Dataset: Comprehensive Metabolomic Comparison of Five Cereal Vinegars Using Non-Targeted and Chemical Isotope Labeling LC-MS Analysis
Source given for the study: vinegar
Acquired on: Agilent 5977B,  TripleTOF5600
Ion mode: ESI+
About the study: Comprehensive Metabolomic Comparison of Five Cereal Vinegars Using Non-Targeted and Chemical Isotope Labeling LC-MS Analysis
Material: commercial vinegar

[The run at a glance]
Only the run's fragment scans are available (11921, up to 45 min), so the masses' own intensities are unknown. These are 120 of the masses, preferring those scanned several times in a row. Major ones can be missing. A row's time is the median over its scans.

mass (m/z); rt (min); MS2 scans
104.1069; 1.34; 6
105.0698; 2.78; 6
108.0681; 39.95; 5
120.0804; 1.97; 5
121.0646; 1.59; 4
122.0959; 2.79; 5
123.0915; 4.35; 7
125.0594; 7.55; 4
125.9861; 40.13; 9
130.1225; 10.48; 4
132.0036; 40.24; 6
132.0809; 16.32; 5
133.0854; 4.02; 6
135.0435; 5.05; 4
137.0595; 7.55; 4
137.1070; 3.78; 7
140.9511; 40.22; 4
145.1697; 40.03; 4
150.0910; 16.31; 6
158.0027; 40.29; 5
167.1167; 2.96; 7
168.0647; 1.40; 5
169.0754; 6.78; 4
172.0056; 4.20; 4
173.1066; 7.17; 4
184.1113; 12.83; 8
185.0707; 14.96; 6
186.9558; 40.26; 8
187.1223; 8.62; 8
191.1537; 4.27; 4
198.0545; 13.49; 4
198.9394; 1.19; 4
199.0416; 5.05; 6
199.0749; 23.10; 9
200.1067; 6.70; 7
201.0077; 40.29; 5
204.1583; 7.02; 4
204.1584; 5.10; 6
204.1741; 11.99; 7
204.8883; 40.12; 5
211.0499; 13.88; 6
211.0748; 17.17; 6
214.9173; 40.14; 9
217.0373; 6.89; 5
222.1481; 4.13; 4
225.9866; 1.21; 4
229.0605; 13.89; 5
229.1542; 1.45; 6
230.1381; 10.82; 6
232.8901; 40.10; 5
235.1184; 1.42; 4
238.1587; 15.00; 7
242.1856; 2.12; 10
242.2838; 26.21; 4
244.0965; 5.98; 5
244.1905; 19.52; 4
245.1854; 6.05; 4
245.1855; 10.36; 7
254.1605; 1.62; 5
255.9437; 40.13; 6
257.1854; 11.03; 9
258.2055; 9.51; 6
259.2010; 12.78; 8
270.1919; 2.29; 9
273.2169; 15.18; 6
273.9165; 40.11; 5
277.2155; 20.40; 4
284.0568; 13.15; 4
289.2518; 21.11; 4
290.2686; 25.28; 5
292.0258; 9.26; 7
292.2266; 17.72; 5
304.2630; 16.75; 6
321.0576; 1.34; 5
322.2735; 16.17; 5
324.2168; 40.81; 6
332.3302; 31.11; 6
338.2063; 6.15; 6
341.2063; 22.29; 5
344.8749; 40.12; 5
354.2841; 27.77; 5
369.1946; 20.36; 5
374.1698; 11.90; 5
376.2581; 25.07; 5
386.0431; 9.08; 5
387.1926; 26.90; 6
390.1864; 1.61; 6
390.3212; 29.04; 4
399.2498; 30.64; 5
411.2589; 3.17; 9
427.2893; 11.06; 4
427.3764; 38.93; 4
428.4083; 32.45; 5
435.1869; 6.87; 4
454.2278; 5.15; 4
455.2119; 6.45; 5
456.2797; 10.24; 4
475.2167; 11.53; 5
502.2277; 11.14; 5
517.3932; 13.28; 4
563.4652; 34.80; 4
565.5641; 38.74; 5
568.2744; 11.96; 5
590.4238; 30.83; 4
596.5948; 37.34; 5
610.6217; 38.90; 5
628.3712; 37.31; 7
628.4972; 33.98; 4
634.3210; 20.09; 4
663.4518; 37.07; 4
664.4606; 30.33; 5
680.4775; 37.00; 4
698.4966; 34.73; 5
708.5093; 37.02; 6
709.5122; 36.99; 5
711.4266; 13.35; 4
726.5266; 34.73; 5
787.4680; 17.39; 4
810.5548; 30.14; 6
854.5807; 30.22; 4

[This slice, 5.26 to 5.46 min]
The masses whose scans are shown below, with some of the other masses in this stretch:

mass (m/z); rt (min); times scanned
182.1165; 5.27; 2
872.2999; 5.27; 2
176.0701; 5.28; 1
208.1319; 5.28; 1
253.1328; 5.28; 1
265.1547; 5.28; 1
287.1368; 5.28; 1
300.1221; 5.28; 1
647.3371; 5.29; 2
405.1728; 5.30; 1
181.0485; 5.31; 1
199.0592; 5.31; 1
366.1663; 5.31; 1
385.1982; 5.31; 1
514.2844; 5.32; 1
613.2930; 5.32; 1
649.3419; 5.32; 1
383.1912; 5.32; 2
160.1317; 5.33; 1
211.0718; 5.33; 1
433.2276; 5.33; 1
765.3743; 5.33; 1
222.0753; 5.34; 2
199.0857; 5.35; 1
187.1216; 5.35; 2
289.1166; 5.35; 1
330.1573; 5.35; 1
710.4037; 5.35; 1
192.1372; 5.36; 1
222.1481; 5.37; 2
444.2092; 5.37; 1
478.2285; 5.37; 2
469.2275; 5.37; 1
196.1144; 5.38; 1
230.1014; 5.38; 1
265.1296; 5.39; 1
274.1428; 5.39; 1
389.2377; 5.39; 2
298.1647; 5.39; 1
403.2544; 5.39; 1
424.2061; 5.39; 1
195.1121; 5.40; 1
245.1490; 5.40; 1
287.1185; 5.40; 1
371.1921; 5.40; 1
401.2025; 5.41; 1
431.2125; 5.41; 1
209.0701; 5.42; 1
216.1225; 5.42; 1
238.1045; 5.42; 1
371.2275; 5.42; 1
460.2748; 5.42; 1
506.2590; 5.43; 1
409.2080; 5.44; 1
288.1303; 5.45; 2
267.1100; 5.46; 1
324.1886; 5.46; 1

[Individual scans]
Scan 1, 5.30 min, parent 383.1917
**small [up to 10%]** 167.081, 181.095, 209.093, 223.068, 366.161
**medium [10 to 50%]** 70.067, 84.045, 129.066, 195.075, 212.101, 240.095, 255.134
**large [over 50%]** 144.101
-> Fragment formulas: 255.134 C12H19N2O4+, 144.101 C7H14NO2+, 129.066 C5H9N2O2+, 84.045 C4H6NO+. Ion C17H27N4O6+, likely [M+H]+ of C17H26N4O6; structure open. (p = 0.96).
Ranked candidates for C17H26N4O6 [M+H]+:
  CCOC(=O)C1CCCN1C(=O)C(CCC(N)=O)NC(=O)C1CCC(=O)N1 (in silico) (21%)
  something else (79%)

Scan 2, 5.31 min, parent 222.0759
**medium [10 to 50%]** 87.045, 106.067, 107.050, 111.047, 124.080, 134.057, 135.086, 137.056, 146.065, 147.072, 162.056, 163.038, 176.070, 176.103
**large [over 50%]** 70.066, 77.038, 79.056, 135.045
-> Mass differences fit CH2O2 to 176.070, C2H4O2 to 162.056. Ion C11H12NO4+, likely [M+H]+ of C11H11NO4; structure open. (p = 0.78)

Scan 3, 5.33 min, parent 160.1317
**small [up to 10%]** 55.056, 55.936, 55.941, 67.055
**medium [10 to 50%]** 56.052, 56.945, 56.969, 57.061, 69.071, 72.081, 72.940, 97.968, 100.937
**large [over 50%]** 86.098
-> No annotation.

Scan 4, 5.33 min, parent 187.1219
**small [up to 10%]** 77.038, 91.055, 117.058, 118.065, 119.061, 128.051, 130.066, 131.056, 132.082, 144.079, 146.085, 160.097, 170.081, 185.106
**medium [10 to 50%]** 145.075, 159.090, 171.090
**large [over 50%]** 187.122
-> Mass differences fit C3H6 to 145.075. Assigned product ions: 145.075 C9H9N2+, 119.061 C7H7N2+, 118.065 C8H8N+, 91.055 C7H7+. Ion C12H15N2+, likely [M+H]+ of C12H14N2; structure open.

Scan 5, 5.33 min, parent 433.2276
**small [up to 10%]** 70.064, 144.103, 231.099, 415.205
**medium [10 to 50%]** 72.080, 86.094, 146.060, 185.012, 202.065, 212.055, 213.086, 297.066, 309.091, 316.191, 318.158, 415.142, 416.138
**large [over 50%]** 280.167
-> Small ions: 144.103 C7H14NO2+, 70.064 C4H8N+.

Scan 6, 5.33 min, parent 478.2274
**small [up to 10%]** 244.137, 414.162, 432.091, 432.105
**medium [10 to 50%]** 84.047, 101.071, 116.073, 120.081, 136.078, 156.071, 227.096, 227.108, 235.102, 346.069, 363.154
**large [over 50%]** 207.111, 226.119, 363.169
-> Assigned product ions: 235.102 C7H15N4O5+, 226.119 C10H16N3O3+. Tentative composition C22H32N5O7+. (p = 0.73)

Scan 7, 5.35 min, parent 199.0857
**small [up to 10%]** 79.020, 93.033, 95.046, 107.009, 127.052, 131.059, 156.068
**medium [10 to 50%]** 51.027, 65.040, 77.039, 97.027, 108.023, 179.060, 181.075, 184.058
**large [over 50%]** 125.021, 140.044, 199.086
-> Tentative composition C12H11N2O+. The call may need more than this one scan. Some main peaks are unassigned, so the spectrum may be mixed.

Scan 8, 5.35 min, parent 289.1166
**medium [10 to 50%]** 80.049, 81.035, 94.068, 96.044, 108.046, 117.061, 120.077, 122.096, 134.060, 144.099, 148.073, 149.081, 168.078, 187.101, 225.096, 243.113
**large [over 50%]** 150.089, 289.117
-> Mass differences fit CH2O2 to 243.113. Fragment formulas: 243.113 C14H15N2O2+, 122.096 C8H12N+, 80.049 C5H6N+. Tentative composition C15H17N2O4+.

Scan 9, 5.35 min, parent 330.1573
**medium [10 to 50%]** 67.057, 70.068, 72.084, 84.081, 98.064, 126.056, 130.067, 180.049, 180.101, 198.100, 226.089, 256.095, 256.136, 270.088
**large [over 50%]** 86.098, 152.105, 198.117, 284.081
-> Mass differences fit C5H8O4 to 198.117. Small ions: 126.056 C6H8NO2+, 86.098 C5H12N+, 84.081 C5H10N+. Often a marker: 86.098 (leucine or isoleucine immonium), 84.081 (lysine or pipecolate immonium); isomers are possible.

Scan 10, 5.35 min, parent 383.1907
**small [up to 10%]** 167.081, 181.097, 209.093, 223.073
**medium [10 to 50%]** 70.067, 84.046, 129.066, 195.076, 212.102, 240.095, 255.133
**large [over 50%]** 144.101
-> Ion C17H27N4O6+, likely [M+H]+ of C17H26N4O6; structure open. (p = 0.96).
Ranked candidates for C17H26N4O6 [M+H]+:
  CCOC(=O)C1CCCN1C(=O)C(CCC(N)=O)NC(=O)C1CCC(=O)N1 (in silico) (21%)
  something else (79%)

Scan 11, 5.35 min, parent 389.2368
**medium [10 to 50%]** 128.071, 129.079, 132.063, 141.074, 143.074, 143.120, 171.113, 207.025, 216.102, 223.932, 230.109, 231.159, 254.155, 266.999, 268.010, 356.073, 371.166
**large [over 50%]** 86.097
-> Small ions: 86.097 C5H12N+. Often a marker: 86.097 (leucine or isoleucine immonium); isomers are possible.

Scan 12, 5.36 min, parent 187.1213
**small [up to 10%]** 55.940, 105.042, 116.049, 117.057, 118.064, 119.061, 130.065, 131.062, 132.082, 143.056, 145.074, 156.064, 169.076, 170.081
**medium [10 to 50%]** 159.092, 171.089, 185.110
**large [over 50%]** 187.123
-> Mass differences fit C2H4 to 159.092. Tentative composition C12H15N2+. The call may need more than this one scan.

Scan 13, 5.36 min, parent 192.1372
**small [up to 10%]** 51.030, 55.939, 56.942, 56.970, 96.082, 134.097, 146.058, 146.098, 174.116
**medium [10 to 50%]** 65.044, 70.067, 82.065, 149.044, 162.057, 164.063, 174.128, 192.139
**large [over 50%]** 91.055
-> Ion C12H18NO+, likely [M+H]+ of C12H17NO; structure open. (p = 1.00).
Ranked candidates for C12H17NO [M+H]+:
  DEET, CCN(CC)C(=O)c1cccc(C)c1 (32%)
  something else (68%)

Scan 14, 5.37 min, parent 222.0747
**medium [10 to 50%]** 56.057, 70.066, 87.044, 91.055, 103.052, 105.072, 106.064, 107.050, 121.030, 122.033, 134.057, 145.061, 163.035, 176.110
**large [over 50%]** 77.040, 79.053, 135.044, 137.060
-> Ion formula C11H12NO4+; adduct and structure open. A better scan would help confirm this.

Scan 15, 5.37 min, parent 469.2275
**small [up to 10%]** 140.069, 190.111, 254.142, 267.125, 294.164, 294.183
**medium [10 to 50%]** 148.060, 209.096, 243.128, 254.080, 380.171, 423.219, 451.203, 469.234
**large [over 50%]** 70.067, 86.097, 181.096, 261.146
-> Ion C21H33N4O8+, likely [M+H]+ of C21H32N4O8; structure open. (p = 0.86).
Ranked candidates for C21H32N4O8 [M+H]+:
  CC(C)CC(NC(=O)C1CCCN1C(=O)C1CCC(=O)N1)C(=O)NC(CCC(=O)O)C(=O)O (in silico) (8%)
  CCC(C)C(NC(=O)C1CCCN1C(=O)C1CCC(=O)N1)C(=O)NC(CCC(=O)O)C(=O)O (in silico) (3%)
  something else (89%)

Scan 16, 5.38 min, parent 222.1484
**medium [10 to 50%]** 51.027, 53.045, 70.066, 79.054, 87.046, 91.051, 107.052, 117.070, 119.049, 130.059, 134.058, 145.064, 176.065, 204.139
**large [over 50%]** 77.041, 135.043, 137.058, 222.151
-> Mass differences fit H2O to 204.139. Tentative composition C13H20NO2+. The call may need more than this one scan. Some main peaks are unassigned, so the spectrum may be mixed.

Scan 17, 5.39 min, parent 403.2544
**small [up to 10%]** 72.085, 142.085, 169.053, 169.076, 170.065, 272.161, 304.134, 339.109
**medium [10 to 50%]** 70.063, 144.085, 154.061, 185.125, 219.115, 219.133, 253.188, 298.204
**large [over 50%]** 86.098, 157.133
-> Peaks explained: 219.133 C9H19N2O4+, 157.133 C8H17N2O+. Tentative composition C18H35N4O6+.

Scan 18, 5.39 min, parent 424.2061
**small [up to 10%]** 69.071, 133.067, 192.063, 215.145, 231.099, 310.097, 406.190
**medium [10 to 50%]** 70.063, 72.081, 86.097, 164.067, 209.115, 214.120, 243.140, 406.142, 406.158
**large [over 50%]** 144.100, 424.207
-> Small ions: 86.097 C5H12N+, 72.081 C4H10N+, 69.071 C5H9+. Often a marker: 86.097 (leucine or isoleucine immonium); isomers are possible.

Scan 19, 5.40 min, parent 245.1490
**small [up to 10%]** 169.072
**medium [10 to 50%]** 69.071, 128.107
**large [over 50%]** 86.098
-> Tentative composition C11H21N2O4+. The call may need more than this one scan. Some main peaks are unassigned, so the spectrum may be mixed.

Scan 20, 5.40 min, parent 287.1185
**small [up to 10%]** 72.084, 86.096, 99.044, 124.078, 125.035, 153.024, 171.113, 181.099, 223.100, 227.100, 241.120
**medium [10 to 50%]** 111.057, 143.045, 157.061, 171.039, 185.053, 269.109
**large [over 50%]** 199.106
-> Mass differences fit H2O to 269.109. Small ions: 143.045 C5H7N2O3+, 86.096 C5H12N+.

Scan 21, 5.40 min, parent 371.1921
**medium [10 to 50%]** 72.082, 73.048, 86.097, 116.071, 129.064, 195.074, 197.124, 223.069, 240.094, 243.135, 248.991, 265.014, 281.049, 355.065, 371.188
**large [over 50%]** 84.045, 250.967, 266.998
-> Ion C16H27N4O6+, likely [M+H]+ of C16H26N4O6; structure open. Some main peaks are unassigned, so the spectrum may be mixed.

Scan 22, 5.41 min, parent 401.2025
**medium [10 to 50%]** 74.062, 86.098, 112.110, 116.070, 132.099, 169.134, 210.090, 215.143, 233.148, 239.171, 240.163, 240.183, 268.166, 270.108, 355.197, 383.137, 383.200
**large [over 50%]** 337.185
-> Mass differences fit CH2O2 to 355.197. Ion C17H29N4O7+, likely [M+H]+ of C17H28N4O7; structure open. A better scan would help confirm this. (p = 0.74)

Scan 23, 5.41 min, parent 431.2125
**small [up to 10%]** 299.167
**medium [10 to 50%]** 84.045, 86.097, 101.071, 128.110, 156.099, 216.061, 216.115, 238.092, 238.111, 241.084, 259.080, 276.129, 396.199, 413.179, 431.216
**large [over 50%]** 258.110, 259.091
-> Tentative composition C18H31N4O8+. (p = 0.57)

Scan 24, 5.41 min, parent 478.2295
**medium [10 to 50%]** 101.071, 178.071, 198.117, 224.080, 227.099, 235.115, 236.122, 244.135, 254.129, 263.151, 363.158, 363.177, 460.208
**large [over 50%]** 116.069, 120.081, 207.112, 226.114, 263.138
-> Ion C22H32N5O7+, likely [M+H]+ of C22H31N5O7; structure open. (p = 0.91) Likely class: Polypeptides.

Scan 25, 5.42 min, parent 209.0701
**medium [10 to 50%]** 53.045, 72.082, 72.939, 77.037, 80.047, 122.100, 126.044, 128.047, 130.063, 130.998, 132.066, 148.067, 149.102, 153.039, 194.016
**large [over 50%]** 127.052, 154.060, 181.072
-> Ion formula C13H9N2O+; adduct and structure open. A better scan would help confirm this. Some main peaks are unassigned, so the spectrum may be mixed.

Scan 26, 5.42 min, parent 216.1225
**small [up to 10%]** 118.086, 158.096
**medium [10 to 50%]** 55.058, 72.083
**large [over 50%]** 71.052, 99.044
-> Tentative composition C10H18NO4+. Another ion of the same compound would help confirm this.

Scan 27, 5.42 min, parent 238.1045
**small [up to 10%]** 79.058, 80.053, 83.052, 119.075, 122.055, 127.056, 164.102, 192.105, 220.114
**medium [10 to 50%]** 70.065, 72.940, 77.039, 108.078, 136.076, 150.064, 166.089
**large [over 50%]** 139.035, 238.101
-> Small ions: 70.065 C4H8N+.

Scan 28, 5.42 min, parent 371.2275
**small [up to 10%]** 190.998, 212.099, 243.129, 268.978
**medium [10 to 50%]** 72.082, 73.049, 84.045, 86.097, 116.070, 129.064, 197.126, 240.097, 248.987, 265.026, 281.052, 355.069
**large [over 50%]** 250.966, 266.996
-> Small ions: 116.070 C5H10NO2+, 86.097 C5H12N+, 84.045 C4H6NO+, 72.082 C4H10N+. Often a marker: 86.097 (leucine or isoleucine immonium), 84.045 (glutamate or glutamine fragment); isomers are possible.

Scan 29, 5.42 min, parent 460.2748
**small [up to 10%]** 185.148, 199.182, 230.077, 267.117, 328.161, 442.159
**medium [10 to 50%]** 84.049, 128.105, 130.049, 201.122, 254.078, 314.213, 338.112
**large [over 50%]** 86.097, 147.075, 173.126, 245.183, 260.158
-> Ion C20H38N5O7+, likely [M+H]+ of C20H37N5O7; structure open. (p = 0.94)

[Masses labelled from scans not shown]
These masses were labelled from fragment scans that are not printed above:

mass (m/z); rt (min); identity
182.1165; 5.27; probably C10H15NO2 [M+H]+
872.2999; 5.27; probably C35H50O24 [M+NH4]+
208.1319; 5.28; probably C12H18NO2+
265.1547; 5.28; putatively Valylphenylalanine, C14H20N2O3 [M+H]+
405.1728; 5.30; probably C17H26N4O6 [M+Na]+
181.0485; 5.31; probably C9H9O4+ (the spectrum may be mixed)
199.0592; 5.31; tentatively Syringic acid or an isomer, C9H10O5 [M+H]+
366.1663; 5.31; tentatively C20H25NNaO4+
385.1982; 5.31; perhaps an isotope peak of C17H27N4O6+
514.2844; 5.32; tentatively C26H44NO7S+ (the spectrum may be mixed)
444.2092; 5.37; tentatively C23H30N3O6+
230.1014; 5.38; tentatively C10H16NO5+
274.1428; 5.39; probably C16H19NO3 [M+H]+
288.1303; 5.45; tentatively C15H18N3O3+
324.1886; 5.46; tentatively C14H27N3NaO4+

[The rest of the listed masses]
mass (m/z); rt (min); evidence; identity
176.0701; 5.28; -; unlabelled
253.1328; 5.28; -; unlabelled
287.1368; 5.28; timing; probably [M+Na]+ of the molecule that gives 265.1547 (putatively Valylphenylalanine)
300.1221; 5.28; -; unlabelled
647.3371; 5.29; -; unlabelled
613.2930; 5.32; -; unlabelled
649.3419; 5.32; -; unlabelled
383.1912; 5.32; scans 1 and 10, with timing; probably [M+H-H2O]+ of the molecule that gives 401.2025 (C17H28N4O7)
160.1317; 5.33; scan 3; unlabelled
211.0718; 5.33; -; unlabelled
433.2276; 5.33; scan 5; unlabelled
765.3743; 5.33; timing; probably [2M+H]+ of the molecule that gives 405.1728 (C17H26N4O6)
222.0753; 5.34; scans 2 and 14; probably C11H11NO4 [M+H]+
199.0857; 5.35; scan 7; tentatively C12H11N2O+ (the spectrum may be mixed)
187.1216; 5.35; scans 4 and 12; probably C12H14N2 [M+H]+
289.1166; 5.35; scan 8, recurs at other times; tentatively C15H17N2O4+ (perhaps background, or a peak's tail)
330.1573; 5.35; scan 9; unlabelled
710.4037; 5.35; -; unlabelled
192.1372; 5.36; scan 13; probably C12H17NO [M+H]+
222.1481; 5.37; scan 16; tentatively C13H20NO2+ (the spectrum may be mixed)
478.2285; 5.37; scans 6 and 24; probably C22H31N5O7 [M+H]+
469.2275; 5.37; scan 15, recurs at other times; probably C21H32N4O8 [M+H]+ (perhaps background, or a peak's tail)
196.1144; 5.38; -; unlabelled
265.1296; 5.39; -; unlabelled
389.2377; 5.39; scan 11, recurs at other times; unlabelled (perhaps background, or a peak's tail)
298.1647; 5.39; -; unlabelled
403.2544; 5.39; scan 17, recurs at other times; tentatively C18H35N4O6+ (perhaps background, or a peak's tail)
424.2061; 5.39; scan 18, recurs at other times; unlabelled (perhaps background, or a peak's tail)
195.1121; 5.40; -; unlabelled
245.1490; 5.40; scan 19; tentatively C11H21N2O4+ (the spectrum may be mixed)
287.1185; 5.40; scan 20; unlabelled
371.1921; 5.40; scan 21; probably C16H26N4O6 [M+H]+ (the spectrum may be mixed)
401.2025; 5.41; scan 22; probably C17H28N4O7 [M+H]+
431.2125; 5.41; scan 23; tentatively C18H31N4O8+
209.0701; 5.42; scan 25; probably C13H9N2O+ (the spectrum may be mixed)
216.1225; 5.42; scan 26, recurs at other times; tentatively C10H18NO4+ (perhaps background, or a peak's tail)
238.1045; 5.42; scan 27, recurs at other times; unlabelled (perhaps background, or a peak's tail)
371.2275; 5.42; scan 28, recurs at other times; unlabelled (perhaps background, or a peak's tail)
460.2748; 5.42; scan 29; probably C20H37N5O7 [M+H]+
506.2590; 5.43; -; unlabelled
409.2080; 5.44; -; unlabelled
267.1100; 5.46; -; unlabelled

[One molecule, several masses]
- At 5.28 min, 2 masses probably come from one molecule, putatively Valylphenylalanine (C14H20N2O3): 265.1547 [M+H]+ and 287.1368 [M+Na]+.
- At 5.30 min, 2 masses probably come from one molecule, C17H26N4O6: 405.1728 [M+Na]+ and 765.3743 [2M+H]+.
- At 5.41 min, 2 masses probably come from one molecule, C17H28N4O7: 401.2025 [M+H]+ and 383.1912 [M+H-H2O]+.